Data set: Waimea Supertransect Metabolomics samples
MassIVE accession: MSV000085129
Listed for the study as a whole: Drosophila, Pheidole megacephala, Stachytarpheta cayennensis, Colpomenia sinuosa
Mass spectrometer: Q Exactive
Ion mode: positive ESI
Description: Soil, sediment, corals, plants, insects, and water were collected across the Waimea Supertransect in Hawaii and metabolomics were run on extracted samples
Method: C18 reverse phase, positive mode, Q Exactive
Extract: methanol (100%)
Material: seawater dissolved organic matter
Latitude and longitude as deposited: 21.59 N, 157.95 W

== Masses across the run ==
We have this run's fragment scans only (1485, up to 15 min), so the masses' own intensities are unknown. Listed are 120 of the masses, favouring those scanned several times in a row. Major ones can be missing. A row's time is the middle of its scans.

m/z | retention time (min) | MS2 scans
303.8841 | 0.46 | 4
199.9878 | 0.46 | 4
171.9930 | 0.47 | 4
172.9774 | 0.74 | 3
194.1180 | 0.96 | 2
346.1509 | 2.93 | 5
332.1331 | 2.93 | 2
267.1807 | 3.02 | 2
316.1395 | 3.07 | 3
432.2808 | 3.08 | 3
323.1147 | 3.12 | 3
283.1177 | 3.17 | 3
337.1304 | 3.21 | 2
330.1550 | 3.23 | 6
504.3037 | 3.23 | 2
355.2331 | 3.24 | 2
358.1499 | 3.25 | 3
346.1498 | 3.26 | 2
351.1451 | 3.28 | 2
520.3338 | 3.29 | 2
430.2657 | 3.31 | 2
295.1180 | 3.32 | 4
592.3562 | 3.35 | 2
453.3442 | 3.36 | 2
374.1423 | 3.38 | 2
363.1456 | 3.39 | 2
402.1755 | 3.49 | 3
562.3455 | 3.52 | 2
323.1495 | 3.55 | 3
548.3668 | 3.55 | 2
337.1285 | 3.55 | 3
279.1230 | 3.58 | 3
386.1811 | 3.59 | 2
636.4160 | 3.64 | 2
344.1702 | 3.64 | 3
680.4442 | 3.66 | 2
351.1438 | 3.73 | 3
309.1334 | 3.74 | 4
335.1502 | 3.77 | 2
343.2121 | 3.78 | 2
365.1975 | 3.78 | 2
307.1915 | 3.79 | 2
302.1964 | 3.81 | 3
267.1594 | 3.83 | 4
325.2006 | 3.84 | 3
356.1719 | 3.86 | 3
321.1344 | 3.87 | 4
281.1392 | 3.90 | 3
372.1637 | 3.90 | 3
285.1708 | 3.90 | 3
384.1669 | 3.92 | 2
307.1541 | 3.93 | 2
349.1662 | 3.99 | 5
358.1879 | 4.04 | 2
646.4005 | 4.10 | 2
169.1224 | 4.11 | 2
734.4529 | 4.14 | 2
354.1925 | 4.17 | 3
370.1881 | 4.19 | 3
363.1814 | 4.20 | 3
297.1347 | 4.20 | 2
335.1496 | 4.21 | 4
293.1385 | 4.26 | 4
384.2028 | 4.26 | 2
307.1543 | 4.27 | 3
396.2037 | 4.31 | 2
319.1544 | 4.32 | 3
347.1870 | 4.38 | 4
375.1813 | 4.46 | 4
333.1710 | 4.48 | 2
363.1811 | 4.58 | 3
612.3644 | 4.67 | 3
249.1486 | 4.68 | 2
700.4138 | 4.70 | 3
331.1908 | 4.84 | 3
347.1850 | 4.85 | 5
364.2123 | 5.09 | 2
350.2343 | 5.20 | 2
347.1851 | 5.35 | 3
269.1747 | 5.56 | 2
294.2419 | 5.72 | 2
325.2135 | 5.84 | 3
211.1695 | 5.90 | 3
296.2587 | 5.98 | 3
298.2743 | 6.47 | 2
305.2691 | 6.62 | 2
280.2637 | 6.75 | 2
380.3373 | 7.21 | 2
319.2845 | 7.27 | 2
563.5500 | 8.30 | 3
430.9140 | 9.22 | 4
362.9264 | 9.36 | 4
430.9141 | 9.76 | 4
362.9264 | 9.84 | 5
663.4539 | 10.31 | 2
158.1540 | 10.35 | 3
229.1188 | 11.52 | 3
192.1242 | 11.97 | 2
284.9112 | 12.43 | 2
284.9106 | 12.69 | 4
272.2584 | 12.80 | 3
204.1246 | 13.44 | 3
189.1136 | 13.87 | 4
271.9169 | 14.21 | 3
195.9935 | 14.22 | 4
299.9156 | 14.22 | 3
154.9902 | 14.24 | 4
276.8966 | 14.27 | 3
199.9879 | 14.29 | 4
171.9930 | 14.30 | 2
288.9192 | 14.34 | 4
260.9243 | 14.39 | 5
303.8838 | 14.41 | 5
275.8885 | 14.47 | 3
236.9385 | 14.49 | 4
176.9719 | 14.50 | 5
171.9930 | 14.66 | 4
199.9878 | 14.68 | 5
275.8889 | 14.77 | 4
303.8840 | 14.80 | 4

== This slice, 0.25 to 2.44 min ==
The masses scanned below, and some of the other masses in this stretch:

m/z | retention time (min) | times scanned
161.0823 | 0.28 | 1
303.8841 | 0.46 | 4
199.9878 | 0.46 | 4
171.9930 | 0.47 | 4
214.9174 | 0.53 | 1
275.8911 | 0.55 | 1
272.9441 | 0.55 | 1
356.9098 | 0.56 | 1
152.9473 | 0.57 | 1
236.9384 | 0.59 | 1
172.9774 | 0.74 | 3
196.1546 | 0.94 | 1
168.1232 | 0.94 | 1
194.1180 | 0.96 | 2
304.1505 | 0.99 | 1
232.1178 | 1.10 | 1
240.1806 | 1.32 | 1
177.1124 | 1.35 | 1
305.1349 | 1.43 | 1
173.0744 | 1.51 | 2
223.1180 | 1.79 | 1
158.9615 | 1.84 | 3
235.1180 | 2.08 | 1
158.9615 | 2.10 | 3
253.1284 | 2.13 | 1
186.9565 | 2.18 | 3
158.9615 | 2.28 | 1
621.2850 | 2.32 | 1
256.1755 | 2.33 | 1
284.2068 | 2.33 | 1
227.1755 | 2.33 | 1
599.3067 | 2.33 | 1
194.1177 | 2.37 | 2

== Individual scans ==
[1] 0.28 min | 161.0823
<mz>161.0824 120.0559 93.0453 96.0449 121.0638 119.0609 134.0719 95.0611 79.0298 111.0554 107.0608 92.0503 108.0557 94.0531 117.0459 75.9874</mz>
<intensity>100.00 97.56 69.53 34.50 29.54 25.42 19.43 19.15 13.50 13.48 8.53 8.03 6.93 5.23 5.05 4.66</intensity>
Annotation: Composition C8H9N4+; not identified further.
Peaks:
  79.0298: C4H3N2+ loss of C4H6N2
  92.0503: C6H6N+ loss of C2H3N3
  93.0453: C5H5N2+ loss of C3H4N2
  95.0611: C5H7N2+ loss of C3H2N2
  107.0608: C6H7N2+ loss of C2H2N2
  108.0557: C5H6N3+ loss of C3H3N
  117.0459: C7H5N2+ loss of CH4N2
  119.0609: C7H7N2+ loss of CH2N2
  120.0559: C6H6N3+ loss of C2H3N
  121.0638: C6H7N3+•
  134.0719: C7H8N3+ loss of HCN
  161.0824: precursor

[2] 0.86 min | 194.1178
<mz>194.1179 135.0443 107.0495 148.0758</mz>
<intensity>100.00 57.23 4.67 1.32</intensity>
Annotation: Composition C11H16NO2+; not identified further.
Peaks:
  107.0495: C7H7O+ loss of C4H9NO
  135.0443: C8H7O2+ loss of C3H9N
  194.1179: precursor

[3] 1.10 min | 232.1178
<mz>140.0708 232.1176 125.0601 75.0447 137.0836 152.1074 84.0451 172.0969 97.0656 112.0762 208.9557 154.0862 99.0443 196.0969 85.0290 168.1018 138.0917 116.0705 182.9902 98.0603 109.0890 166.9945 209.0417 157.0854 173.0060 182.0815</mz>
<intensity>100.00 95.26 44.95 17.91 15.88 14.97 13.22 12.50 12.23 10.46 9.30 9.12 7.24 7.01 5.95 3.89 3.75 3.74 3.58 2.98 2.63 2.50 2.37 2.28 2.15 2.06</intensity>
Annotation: Composition C10H18NO5+; not identified further.
Peaks:
  75.0447: C3H7O2+ loss of C7H11NO3
  84.0451: C4H6NO+ loss of C6H12O4
  85.0290: C4H5O2+ loss of C6H13NO3
  97.0656: C6H9O+ loss of C4H9NO4
  99.0443: C5H7O2+ loss of C5H11NO3
  112.0762: C6H10NO+ loss of C4H8O4
  125.0601: C7H9O2+ loss of C3H9NO3
  137.0836: C8H11NO+•
  140.0708: C7H10NO2+ loss of C3H8O3
  152.1074: C9H14NO+ loss of CH4O4
  154.0862: C8H12NO2+ loss of C2H6O3
  172.0969: C8H14NO3+ loss of C2H4O2
  196.0969: C10H14NO3+ loss of 2 H2O
  232.1176: precursor

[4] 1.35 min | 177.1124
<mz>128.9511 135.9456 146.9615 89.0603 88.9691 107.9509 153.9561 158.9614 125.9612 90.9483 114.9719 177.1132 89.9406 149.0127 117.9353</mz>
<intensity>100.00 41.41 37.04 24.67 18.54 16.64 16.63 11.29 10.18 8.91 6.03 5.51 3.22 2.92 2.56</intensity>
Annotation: Composition C8H17O4+; not identified further. Some main peaks are unassigned, so the spectrum may be mixed.

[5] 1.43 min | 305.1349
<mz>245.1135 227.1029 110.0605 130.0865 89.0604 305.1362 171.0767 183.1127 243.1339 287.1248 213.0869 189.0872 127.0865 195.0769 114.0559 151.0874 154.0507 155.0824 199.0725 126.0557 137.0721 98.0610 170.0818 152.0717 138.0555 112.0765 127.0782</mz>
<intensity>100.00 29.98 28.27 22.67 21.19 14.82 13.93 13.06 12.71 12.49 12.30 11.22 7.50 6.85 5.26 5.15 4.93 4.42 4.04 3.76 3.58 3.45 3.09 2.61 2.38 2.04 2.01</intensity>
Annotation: C12H21N2O7+; most likely C12H20N2O7 as [M+H]+. No structure assigned.
Peaks:
  89.0604: C4H9O2+
  110.0605: C6H8NO+ loss of C6H13NO6
  114.0559: C5H8NO2+ loss of C7H13NO5
  127.0865: C6H11N2O+ loss of C6H10O6
  130.0865: C6H12NO2+ loss of C6H9NO5
  151.0874: C8H11N2O+ loss of C4H10O6
  154.0507: C7H8NO3+ loss of C5H13NO4
  155.0824: C7H11N2O2+ loss of C5H10O5
  171.0767: C7H11N2O3+ loss of C5H10O4
  183.1127: C9H15N2O2+ loss of C3H6O5
  189.0872: C7H13N2O4+ loss of C5H8O3
  195.0769: C9H11N2O3+
  199.0725: C8H11N2O4+ loss of C4H10O3
  227.1029: C10H15N2O4+ loss of C2H6O3
  245.1135: C10H17N2O5+ loss of C2H4O2
  287.1248: C12H19N2O6+ loss of H2O
  305.1362: precursor

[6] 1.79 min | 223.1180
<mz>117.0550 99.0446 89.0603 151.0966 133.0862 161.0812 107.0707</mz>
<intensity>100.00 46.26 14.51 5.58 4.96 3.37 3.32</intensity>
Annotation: C9H19O6+; most likely C9H18O6 as [M+H]+. No structure assigned.
Candidates for C9H18O6 [M+H]+, with the chance of each:
  2-[2-(2-hydroxyethoxy)ethoxy]ethyl 2-hydroxypropanoate, CC(O)C(=O)OCCOCCOCCO, p=21%
  O=C(CCO)OCCOCCOCCO (in silico), p=12%
  none of these, p=67%
Peaks:
  89.0603: C4H9O2+ loss of C5H10O4
  99.0446: C5H7O2+
  117.0550: C5H9O3+ loss of C4H10O3
  133.0862: C6H13O3+ loss of C3H6O3
  151.0966: C6H15O4+ loss of C3H4O2

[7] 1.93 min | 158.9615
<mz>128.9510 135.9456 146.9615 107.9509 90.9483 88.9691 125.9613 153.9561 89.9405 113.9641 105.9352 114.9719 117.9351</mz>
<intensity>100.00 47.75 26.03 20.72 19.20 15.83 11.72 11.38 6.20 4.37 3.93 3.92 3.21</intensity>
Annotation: Likely salt cluster ion.

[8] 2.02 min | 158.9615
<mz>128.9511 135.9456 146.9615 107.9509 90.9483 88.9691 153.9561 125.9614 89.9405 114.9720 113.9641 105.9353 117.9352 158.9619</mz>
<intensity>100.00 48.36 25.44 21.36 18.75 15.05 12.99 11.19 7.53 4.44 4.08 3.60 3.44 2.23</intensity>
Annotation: Likely salt cluster ion.

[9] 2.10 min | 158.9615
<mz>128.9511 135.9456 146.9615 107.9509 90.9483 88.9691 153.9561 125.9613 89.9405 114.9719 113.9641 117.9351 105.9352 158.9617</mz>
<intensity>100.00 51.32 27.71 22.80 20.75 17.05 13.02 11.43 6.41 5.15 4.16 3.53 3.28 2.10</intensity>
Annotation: Likely salt cluster ion.

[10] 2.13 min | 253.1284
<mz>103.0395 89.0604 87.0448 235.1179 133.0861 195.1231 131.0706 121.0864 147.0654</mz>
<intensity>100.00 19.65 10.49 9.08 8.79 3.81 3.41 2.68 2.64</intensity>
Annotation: [M+H]+ of C10H20O7; best candidate, uncertain: O=C(CO)OCCOCCOCCOCCO.
Candidates for C10H20O7 [M+H]+, with the chance of each:
  O=C(CO)OCCOCCOCCOCCO, p=52%
  none of these, p=48%
Peaks:
  87.0448: C4H7O2+ loss of C6H14O5
  89.0604: C4H9O2+ loss of C6H12O5
  103.0395: C4H7O3+ loss of C6H14O4
  133.0861: C6H13O3+ loss of C4H8O4
  235.1179: C10H19O6+ loss of H2O

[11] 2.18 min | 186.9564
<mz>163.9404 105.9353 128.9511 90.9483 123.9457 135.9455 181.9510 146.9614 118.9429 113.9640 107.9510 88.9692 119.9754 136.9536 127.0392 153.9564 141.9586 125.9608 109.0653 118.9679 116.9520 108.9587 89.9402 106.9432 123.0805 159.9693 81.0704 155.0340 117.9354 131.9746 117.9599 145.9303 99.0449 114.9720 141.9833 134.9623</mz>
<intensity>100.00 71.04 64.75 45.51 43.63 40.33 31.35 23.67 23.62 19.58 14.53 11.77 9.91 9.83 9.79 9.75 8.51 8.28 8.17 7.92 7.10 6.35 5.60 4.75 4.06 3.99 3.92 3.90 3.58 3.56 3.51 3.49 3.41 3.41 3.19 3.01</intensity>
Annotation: Likely inorganic or metal-containing ion.

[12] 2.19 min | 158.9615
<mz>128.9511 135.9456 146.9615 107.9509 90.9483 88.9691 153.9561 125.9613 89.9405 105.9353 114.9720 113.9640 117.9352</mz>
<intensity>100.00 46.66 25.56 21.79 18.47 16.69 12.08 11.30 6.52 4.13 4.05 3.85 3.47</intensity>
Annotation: Likely salt cluster ion.

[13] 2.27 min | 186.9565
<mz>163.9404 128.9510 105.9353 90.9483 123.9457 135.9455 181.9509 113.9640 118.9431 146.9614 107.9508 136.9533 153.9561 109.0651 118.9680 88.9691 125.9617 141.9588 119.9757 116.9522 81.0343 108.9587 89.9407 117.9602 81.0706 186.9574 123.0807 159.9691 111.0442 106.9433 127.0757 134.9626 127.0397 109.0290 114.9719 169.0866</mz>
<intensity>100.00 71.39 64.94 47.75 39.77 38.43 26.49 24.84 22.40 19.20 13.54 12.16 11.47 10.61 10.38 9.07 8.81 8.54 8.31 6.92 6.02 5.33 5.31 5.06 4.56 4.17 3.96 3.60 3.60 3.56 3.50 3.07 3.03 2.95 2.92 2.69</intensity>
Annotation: Likely inorganic or metal-containing ion.

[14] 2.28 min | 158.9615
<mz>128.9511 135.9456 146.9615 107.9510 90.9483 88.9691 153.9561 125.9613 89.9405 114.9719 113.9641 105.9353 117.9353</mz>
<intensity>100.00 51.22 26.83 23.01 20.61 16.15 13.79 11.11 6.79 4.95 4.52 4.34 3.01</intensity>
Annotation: Likely salt cluster ion.

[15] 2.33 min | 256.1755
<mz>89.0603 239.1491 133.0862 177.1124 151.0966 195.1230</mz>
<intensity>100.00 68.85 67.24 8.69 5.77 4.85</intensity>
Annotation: Best structure, with high confidence: pentaethylene glycol, OCCOCCOCCOCCOCCO (C10H22O6, [M+NH4]+). Class: Organooxygen compounds.
Candidates for C10H22O6 [M+NH4]+, with the chance of each:
  pentaethylene glycol, OCCOCCOCCOCCOCCO, p=91%
  none of these, p=9%
Peaks:
  89.0603: C4H9O2+ (piece *CCOCCO)
  133.0862: C6H13O3+ (piece *CCOCCOCCO)
  151.0966: C6H15O4+ (piece *OCCOCCOCCO)
  177.1124: C8H17O4+ (piece *CCOCCOCCOCCO)
  195.1230: C8H19O5+ (piece *OCCOCCOCCOCCO)
  239.1491: C10H23O6+ loss of NH3

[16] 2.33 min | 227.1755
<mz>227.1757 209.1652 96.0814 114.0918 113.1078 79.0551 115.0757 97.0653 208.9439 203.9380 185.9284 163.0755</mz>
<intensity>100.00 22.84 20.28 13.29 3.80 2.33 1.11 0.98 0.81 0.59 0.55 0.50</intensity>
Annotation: Composition C12H23N2O2+; not identified further.
Peaks:
  79.0551: C6H7+ loss of C6H16N2O2
  96.0814: C6H10N+ loss of C6H13NO2
  97.0653: C6H9O+ loss of C6H14N2O
  113.1078: C6H13N2+ loss of C6H10O2
  114.0918: C6H12NO+ loss of C6H11NO
  115.0757: C6H11O2+ loss of C6H12N2
  209.1652: C12H21N2O+ loss of H2O
  227.1757: precursor

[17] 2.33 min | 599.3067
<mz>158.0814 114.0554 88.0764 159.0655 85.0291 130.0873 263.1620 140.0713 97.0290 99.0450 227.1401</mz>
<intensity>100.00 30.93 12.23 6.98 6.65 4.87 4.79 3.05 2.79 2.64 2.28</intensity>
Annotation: Fragments with one fitting formula: 114.0554 C5H8NO2+, 88.0764 C4H10NO+, 85.0291 C4H5O2+. No formula scored well. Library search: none.

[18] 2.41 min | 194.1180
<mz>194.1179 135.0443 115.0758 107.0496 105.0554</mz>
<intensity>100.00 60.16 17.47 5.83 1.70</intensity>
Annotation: Composition C11H16NO2+; not identified further.
Peaks:
  107.0496: C7H7O+ loss of C4H9NO
  115.0758: C6H11O2+ loss of C5H5N
  135.0443: C8H7O2+ loss of C3H9N
  194.1179: precursor

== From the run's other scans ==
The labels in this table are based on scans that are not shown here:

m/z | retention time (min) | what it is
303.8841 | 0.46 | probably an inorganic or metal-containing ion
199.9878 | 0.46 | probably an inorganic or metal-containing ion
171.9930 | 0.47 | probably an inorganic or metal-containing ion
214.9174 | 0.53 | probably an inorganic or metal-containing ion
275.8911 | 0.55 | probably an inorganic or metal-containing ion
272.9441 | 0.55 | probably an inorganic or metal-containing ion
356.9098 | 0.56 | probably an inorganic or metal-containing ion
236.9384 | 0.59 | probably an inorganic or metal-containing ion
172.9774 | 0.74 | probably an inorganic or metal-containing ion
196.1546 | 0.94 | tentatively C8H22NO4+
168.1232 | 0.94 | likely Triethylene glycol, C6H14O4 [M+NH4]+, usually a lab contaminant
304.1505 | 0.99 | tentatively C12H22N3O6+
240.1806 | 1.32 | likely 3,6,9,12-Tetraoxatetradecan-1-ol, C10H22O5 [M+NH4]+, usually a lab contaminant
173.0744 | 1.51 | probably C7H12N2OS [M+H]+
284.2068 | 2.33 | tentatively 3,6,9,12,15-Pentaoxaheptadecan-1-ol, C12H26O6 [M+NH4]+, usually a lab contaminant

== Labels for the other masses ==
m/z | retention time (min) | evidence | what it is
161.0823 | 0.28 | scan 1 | C8H9N4+
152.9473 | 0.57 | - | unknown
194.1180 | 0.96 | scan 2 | C11H16NO2+
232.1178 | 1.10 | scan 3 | C10H18NO5+
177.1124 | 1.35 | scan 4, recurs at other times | probably C8H17O4+ (the spectrum may be mixed) (perhaps background, or a peak's tail)
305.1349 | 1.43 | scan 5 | probably C12H20N2O7 [M+H]+
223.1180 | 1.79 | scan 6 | probably C9H18O6 [M+H]+
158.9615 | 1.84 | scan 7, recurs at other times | probably a salt cluster ion (perhaps background, or a peak's tail)
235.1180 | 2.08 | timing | probably [M+H-H2O]+ of the molecule that gives 253.1284 (tentatively O=C(CO)OCCOCCOCCOCCO), usually a lab contaminant
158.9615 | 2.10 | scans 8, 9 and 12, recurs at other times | probably a salt cluster ion (perhaps background, or a peak's tail)
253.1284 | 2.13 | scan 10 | tentatively O=C(CO)OCCOCCOCCOCCO, C10H20O7 [M+H]+, usually a lab contaminant
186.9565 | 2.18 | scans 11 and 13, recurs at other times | probably an inorganic or metal-containing ion (perhaps background, or a peak's tail)
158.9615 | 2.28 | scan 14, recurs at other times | probably a salt cluster ion (perhaps background, or a peak's tail)
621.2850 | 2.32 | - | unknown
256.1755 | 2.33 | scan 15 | pentaethylene glycol, C10H22O6 [M+NH4]+, usually a lab contaminant
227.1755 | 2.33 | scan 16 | C12H23N2O2+
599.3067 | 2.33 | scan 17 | unknown
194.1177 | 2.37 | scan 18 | C11H16NO2+

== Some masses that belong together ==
- At 2.13 min, 2 masses probably come from one molecule, tentatively O=C(CO)OCCOCCOCCOCCO (C10H20O7), usually a lab contaminant: 253.1284 [M+H]+ and 235.1180 [M+H-H2O]+.